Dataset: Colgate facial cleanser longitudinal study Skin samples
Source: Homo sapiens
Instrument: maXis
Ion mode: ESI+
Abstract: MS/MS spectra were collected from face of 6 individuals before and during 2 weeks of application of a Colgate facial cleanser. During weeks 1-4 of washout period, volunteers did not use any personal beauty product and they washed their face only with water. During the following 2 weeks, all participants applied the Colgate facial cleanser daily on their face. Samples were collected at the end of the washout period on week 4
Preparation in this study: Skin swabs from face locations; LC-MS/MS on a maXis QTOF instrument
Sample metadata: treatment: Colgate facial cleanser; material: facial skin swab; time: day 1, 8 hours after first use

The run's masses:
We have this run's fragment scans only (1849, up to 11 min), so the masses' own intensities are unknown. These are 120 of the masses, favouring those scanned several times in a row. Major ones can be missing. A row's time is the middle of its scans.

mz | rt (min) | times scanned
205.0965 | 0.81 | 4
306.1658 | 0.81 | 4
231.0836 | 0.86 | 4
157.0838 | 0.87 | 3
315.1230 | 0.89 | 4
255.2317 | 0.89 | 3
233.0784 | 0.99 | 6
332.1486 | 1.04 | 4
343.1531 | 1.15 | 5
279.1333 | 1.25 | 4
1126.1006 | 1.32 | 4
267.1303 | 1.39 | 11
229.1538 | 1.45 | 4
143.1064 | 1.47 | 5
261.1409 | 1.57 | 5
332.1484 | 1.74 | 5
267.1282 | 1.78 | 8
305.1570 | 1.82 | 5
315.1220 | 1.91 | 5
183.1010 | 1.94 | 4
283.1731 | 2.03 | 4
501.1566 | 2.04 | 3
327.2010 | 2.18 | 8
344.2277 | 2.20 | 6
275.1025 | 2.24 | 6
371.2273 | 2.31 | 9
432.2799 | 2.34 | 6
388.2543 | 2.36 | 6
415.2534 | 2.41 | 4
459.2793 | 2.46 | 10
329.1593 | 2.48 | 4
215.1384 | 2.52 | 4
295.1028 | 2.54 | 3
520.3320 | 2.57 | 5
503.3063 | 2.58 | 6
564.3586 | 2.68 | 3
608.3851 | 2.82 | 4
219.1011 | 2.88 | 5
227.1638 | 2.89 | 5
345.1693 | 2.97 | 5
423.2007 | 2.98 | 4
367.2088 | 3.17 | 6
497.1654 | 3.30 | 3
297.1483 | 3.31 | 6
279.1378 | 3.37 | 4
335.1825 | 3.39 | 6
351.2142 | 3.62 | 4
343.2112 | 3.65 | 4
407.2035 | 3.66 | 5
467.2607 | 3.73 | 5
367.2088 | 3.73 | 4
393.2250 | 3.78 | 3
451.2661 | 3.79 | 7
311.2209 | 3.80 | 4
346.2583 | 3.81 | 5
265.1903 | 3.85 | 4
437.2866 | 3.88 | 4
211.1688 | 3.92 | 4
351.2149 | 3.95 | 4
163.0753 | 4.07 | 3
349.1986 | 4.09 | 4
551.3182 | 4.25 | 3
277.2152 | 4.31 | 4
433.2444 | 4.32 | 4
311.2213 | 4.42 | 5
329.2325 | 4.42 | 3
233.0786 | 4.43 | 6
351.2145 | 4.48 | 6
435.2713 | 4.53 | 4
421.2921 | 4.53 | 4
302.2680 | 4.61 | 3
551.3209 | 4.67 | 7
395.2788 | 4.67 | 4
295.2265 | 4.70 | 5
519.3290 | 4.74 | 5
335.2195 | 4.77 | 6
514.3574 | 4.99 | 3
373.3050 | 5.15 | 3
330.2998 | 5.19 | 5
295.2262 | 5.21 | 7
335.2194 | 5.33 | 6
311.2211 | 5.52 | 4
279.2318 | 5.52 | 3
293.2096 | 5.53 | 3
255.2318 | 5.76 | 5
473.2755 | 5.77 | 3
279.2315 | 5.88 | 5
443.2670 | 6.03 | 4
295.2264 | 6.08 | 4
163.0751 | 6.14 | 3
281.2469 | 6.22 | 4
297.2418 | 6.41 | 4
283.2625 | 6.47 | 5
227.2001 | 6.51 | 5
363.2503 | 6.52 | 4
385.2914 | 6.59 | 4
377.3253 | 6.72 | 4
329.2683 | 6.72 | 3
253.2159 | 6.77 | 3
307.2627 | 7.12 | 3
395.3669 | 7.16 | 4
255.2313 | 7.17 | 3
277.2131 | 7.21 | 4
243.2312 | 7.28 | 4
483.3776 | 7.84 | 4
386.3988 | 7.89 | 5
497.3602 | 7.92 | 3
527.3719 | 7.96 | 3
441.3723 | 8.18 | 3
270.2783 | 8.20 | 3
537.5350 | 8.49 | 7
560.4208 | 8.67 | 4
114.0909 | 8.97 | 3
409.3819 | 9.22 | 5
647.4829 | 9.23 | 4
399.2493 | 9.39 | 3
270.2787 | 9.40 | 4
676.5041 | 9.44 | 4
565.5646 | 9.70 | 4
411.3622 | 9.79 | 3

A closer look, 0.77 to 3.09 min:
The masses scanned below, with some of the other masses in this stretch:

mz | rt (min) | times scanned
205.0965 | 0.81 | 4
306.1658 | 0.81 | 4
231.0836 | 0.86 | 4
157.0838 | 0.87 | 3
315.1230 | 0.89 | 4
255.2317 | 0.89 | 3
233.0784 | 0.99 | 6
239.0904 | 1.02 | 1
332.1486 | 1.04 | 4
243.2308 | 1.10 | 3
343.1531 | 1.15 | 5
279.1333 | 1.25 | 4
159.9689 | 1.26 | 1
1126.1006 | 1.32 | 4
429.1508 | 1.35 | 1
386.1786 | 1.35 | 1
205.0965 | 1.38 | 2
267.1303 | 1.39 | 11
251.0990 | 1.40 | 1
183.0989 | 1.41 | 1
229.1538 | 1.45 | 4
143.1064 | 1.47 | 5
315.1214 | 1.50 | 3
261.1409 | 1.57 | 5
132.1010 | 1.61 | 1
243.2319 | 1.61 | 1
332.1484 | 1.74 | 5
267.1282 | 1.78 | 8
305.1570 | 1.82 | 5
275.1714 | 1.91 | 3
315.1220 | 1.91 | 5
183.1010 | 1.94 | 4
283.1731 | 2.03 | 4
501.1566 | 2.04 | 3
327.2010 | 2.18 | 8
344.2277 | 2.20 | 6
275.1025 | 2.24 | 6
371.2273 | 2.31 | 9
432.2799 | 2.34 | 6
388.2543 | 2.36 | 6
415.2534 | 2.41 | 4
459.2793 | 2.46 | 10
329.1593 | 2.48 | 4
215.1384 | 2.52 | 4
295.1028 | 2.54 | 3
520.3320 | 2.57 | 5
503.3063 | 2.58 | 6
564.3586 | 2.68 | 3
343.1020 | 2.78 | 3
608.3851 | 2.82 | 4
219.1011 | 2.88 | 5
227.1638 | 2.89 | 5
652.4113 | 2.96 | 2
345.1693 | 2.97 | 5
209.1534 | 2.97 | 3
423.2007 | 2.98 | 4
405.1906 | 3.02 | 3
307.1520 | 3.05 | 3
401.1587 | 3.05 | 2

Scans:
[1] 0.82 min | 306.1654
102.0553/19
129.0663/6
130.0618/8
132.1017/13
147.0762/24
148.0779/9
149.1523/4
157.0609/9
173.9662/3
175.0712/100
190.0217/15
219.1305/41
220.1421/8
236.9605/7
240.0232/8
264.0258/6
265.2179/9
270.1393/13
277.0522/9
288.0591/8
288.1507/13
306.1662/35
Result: Likely formula C12H23N3O6 ([M+H]+, ion C12H24N3O6+). Confidence 0.95. Class: Polypeptides.
Peaks: 306.1662: C12H24N3O6+ (precursor); 175.0712: C6H11N2O4+; 157.0609: C6H9N2O3+; 147.0762: C5H11N2O3+; 132.1017: C6H14NO2+; 130.0618: C4H8N3O2+; 129.0663: C5H9N2O2+; 102.0553: C4H8NO2+

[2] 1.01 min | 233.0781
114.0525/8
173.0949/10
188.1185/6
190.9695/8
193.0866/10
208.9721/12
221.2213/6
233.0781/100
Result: Best ion formula, uncertain: C11H14NaO4+. A better scan would help confirm this.

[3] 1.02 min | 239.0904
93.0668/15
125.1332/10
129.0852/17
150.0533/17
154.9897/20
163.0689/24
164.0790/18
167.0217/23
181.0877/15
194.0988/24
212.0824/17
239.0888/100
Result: Best ion formula, uncertain: C12H15O5+. A better scan would help confirm this.

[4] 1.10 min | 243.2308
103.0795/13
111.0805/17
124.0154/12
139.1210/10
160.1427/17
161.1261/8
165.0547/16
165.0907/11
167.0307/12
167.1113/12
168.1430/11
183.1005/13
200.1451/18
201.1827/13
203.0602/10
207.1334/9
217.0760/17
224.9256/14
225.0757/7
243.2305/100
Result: Best ion formula, uncertain: C15H31O2+. A better scan would help confirm this. Much of the strong signal is not assigned to this ion.

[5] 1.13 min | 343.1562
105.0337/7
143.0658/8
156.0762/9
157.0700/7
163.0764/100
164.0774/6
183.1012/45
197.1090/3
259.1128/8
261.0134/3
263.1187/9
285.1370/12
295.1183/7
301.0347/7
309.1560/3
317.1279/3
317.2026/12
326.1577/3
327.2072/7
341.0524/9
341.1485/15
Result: [M+H]+ of C20H22O5, probably Di(propylene glycol) dibenzoate, CC(COCC(C)OC(=O)c1ccccc1)OC(=O)c1ccccc1. A better scan would help confirm this. Confidence 0.77.
Possible structures for C20H22O5 [M+H]+ (probability): Di(propylene glycol) dibenzoate, CC(COCC(C)OC(=O)c1ccccc1)OC(=O)c1ccccc1: 0.77; 2-(2-benzoyloxypropoxy)propyl benzoate, CC(COC(=O)c1ccccc1)OCC(C)OC(=O)c1ccccc1: 0.03; 3-(3-benzoyloxypropoxy)propyl benzoate, O=C(OCCCOCCCOC(=O)c1ccccc1)c1ccccc1: 0.03; not listed: 0.17
Peaks: 259.1128: C19H15O+; 183.1012: C10H15O3+; 163.0764: C10H11O2+ (*CC(C)OC(=O)c1ccccc1); 105.0337: C7H5O+ benzoyl

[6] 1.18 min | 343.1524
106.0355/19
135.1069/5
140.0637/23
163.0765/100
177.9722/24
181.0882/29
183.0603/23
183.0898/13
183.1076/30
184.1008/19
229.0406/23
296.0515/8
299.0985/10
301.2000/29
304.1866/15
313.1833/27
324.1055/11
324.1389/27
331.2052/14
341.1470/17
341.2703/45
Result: Best ion formula, uncertain: C20H23O5+. Much of the strong signal is not assigned to this ion.

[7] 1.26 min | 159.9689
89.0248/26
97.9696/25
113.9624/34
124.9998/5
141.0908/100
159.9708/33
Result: Likely inorganic or metal-containing ion. A better scan would help confirm this. Confidence 0.61.

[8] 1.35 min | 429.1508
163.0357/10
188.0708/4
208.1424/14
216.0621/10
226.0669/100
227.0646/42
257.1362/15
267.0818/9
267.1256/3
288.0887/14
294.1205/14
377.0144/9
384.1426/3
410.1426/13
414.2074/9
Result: No annotation.

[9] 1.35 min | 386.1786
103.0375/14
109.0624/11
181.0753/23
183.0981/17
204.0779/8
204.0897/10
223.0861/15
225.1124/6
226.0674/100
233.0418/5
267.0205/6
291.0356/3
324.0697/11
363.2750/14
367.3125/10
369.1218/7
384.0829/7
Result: Neutral losses: C8H13NO5 to 183.0981. Low-mass fragments fit 103.0375 C4H7O3+.

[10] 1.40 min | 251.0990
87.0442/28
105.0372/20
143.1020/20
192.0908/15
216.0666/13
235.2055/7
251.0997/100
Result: Best ion formula, uncertain: C10H16N2NaO4+. A better scan would help confirm this.

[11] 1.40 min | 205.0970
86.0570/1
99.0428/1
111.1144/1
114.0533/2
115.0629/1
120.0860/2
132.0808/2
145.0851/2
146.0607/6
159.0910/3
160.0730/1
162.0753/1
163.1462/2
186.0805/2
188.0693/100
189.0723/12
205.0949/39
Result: [M+H]+ of C11H12N2O2, probably Tryptophan, NC(Cc1c[nH]c2ccccc12)C(=O)O. Confidence 0.77. Class: Indoles and derivatives.
Possible structures for C11H12N2O2 [M+H]+ (probability): Tryptophan, NC(Cc1c[nH]c2ccccc12)C(=O)O: 0.77; not listed: 0.23
Peaks: 205.0949: C11H13N2O2+ (precursor); 188.0693: C11H10NO2+ loss of NH3; 146.0607: C9H8NO+ loss of C2H5NO

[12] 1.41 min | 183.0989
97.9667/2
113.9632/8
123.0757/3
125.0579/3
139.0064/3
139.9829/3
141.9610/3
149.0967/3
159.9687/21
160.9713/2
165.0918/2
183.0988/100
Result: Likely inorganic or metal-containing ion. Confidence 0.80.

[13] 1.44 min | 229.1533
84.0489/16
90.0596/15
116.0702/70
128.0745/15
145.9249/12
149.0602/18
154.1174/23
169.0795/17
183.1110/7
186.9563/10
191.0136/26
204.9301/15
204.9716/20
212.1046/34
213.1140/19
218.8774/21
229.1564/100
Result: The ion is C11H21N2O3+. A better scan would help confirm this.

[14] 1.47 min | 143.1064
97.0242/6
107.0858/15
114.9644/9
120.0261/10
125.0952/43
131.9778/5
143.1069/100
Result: Likely formula C8H14O2 ([M+H]+, ion C8H15O2+). Confidence 0.89.
Peaks: 143.1069: C8H15O2+ (precursor); 125.0952: C8H13O+ loss of H2O; 107.0858: C8H11+ loss of 2 H2O

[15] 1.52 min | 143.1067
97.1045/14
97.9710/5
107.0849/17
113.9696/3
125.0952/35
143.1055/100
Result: Likely formula C8H14O2 ([M+H]+, ion C8H15O2+). Confidence 0.96.
Possible structures for C8H14O2 [M+H]+ (probability): gamma-Octanolactone, CCCCC1CCC(=O)O1: 0.11; CCCC1CCCC(=O)O1: 0.10; not listed: 0.79
Peaks: 143.1055: C8H15O2+ (precursor); 125.0952: C8H13O+ loss of H2O; 107.0849: C8H11+ loss of 2 H2O

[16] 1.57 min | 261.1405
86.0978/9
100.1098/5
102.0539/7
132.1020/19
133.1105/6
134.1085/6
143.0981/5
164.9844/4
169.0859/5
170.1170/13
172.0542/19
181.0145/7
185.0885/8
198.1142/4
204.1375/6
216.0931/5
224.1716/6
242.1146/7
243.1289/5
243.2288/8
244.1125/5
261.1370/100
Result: Neutral losses: NH3 to 244.1125, H2O to 243.1289.

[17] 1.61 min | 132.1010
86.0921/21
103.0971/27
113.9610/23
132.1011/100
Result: The ion is C6H14NO2+.

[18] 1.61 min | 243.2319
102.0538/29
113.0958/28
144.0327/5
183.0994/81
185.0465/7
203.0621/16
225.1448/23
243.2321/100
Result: Best ion formula, uncertain: C15H31O2+.

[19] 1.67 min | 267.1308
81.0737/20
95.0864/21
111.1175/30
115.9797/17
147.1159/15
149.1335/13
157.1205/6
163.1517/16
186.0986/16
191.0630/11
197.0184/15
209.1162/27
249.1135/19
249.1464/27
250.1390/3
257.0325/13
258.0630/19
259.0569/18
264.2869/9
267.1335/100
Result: Low-mass fragments fit 111.1175 C8H15+, 95.0864 C7H11+.

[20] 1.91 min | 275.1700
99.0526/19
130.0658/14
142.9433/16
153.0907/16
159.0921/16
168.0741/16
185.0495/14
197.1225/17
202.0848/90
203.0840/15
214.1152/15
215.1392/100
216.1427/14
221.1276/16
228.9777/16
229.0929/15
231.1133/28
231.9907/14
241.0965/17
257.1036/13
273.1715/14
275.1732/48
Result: Neutral losses: C6H6 to 197.1225.

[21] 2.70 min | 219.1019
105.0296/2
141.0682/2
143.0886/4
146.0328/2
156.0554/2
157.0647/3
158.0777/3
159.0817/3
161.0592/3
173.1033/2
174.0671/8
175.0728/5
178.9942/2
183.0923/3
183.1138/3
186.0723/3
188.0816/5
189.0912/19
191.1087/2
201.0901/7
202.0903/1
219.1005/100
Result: The ion is C13H15O3+. Confidence 0.97.
Possible structures for C13H16O4 [M+H-H2O]+ (probability): CC(=O)c1ccc2c(c1)C(O)C(C(C)(C)O)O2: 0.12; not listed: 0.88
Peaks: 219.1005: C13H15O3+ (precursor); 201.0901: C13H13O2+ loss of H2O; 189.0912: C12H13O2+ loss of CH2O; 161.0592: C10H9O2+ loss of C3H6O; 157.0647: C11H9O+ loss of C2H6O2

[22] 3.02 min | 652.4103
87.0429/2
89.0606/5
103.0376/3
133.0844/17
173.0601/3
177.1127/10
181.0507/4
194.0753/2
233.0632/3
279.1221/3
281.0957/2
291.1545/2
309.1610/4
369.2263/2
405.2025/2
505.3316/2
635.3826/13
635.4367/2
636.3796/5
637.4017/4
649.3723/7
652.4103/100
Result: The ion is C28H62NO15+. Confidence 0.93.
Peaks: 652.4103: C28H62NO15+ (precursor); 636.3796: C27H58NO15+ loss of CH4; 635.3826: C28H59O15+ loss of NH3; 309.1610: C24H21+; 279.1221: C15H19O5+; 233.0632: C9H13O7+; 181.0507: C9H9O4+; 177.1127: C8H17O4+; 173.0601: C11H9O2+; 133.0844: C6H13O3+; 103.0376: C4H7O3+; 89.0606: C4H9O2+; 87.0429: C4H7O2+

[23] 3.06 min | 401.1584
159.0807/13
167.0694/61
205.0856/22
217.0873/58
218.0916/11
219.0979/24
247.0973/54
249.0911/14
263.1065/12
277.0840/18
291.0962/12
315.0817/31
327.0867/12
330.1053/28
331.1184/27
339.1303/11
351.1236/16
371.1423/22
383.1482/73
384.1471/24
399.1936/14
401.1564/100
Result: The ion is C22H25O7+. Confidence 0.98.
Peaks: 401.1564: C22H25O7+ (precursor); 383.1482: C22H23O6+ loss of H2O; 351.1236: C21H19O5+; 331.1184: C18H19O6+ loss of C4H6O; 327.0867: C18H15O6+ loss of C4H10O; 263.1065: C18H15O2+; 249.0911: C17H13O2+; 247.0973: C14H15O4+; 217.0873: C13H13O3+; 205.0856: C12H13O3+; 167.0694: C9H11O3+; 159.0807: C11H11O+

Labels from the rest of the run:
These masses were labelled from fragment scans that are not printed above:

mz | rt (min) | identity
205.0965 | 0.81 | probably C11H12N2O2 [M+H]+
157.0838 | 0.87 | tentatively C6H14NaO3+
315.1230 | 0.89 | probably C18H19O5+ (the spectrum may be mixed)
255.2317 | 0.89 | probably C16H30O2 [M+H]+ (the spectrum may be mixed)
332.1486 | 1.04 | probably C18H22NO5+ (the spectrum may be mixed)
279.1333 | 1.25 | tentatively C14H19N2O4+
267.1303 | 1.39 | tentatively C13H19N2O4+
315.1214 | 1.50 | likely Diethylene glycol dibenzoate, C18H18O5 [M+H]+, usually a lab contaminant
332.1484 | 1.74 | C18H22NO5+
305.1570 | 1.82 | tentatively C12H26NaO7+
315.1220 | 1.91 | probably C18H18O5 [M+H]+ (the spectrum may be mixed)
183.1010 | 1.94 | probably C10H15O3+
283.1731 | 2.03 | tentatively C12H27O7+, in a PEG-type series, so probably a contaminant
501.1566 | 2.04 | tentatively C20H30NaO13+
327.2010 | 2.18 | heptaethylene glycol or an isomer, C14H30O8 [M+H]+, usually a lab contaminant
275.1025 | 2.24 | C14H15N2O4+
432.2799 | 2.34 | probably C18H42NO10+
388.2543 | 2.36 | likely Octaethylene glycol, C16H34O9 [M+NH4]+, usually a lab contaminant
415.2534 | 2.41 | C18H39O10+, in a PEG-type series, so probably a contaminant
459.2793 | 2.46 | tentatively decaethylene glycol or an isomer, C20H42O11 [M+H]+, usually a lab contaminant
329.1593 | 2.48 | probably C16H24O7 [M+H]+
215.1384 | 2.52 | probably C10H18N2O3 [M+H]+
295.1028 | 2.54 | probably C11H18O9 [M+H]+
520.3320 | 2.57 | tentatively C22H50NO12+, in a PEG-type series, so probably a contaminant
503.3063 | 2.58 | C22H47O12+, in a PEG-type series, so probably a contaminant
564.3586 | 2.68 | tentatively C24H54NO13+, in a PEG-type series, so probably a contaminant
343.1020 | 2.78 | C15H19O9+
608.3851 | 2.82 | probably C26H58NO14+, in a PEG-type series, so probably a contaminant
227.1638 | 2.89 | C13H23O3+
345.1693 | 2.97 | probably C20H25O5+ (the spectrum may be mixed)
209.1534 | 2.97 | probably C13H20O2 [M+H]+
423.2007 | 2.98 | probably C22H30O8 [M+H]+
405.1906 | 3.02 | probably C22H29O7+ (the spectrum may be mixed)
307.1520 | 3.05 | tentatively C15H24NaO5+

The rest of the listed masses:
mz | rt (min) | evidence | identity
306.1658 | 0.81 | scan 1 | probably C12H23N3O6 [M+H]+
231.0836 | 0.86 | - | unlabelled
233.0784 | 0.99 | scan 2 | tentatively C11H14NaO4+
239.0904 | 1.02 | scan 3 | tentatively C12H15O5+
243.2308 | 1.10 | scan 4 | tentatively C15H31O2+ (the spectrum may be mixed)
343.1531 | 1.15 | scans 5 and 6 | likely Di(propylene glycol) dibenzoate, C20H22O5 [M+H]+, usually a lab contaminant
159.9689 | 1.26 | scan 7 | probably an inorganic or metal-containing ion
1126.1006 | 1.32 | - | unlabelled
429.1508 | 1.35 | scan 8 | unlabelled
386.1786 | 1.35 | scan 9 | unlabelled
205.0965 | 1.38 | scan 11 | likely Tryptophan, C11H12N2O2 [M+H]+
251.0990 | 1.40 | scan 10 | tentatively C10H16N2NaO4+
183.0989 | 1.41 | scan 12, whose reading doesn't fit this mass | unlabelled
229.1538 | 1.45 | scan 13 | probably C11H21N2O3+
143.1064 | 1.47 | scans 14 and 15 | probably C8H14O2 [M+H]+
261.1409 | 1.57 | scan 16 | unlabelled
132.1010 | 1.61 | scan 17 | probably C6H14NO2+
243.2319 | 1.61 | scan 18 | tentatively C15H31O2+
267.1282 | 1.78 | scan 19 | unlabelled
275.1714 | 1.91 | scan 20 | unlabelled
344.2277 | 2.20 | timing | probably [M+NH4]+ of the molecule that gives 327.2010 (heptaethylene glycol or an isomer), usually a lab contaminant
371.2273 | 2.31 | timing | probably [M+H]+ of the molecule that gives 388.2543 (likely Octaethylene glycol), usually a lab contaminant
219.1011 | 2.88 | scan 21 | C13H15O3+
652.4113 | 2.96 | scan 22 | C28H62NO15+, in a PEG-type series, so probably a contaminant
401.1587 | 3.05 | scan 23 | C22H25O7+

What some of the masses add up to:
- At 2.18 min, 2 masses probably come from one molecule, heptaethylene glycol or an isomer (C14H30O8), usually a lab contaminant: 327.2010 [M+H]+ and 344.2277 [M+NH4]+.
- At 2.36 min, 2 masses probably come from one molecule, likely Octaethylene glycol (C16H34O9), usually a lab contaminant: 388.2543 [M+NH4]+ and 371.2273 [M+H]+.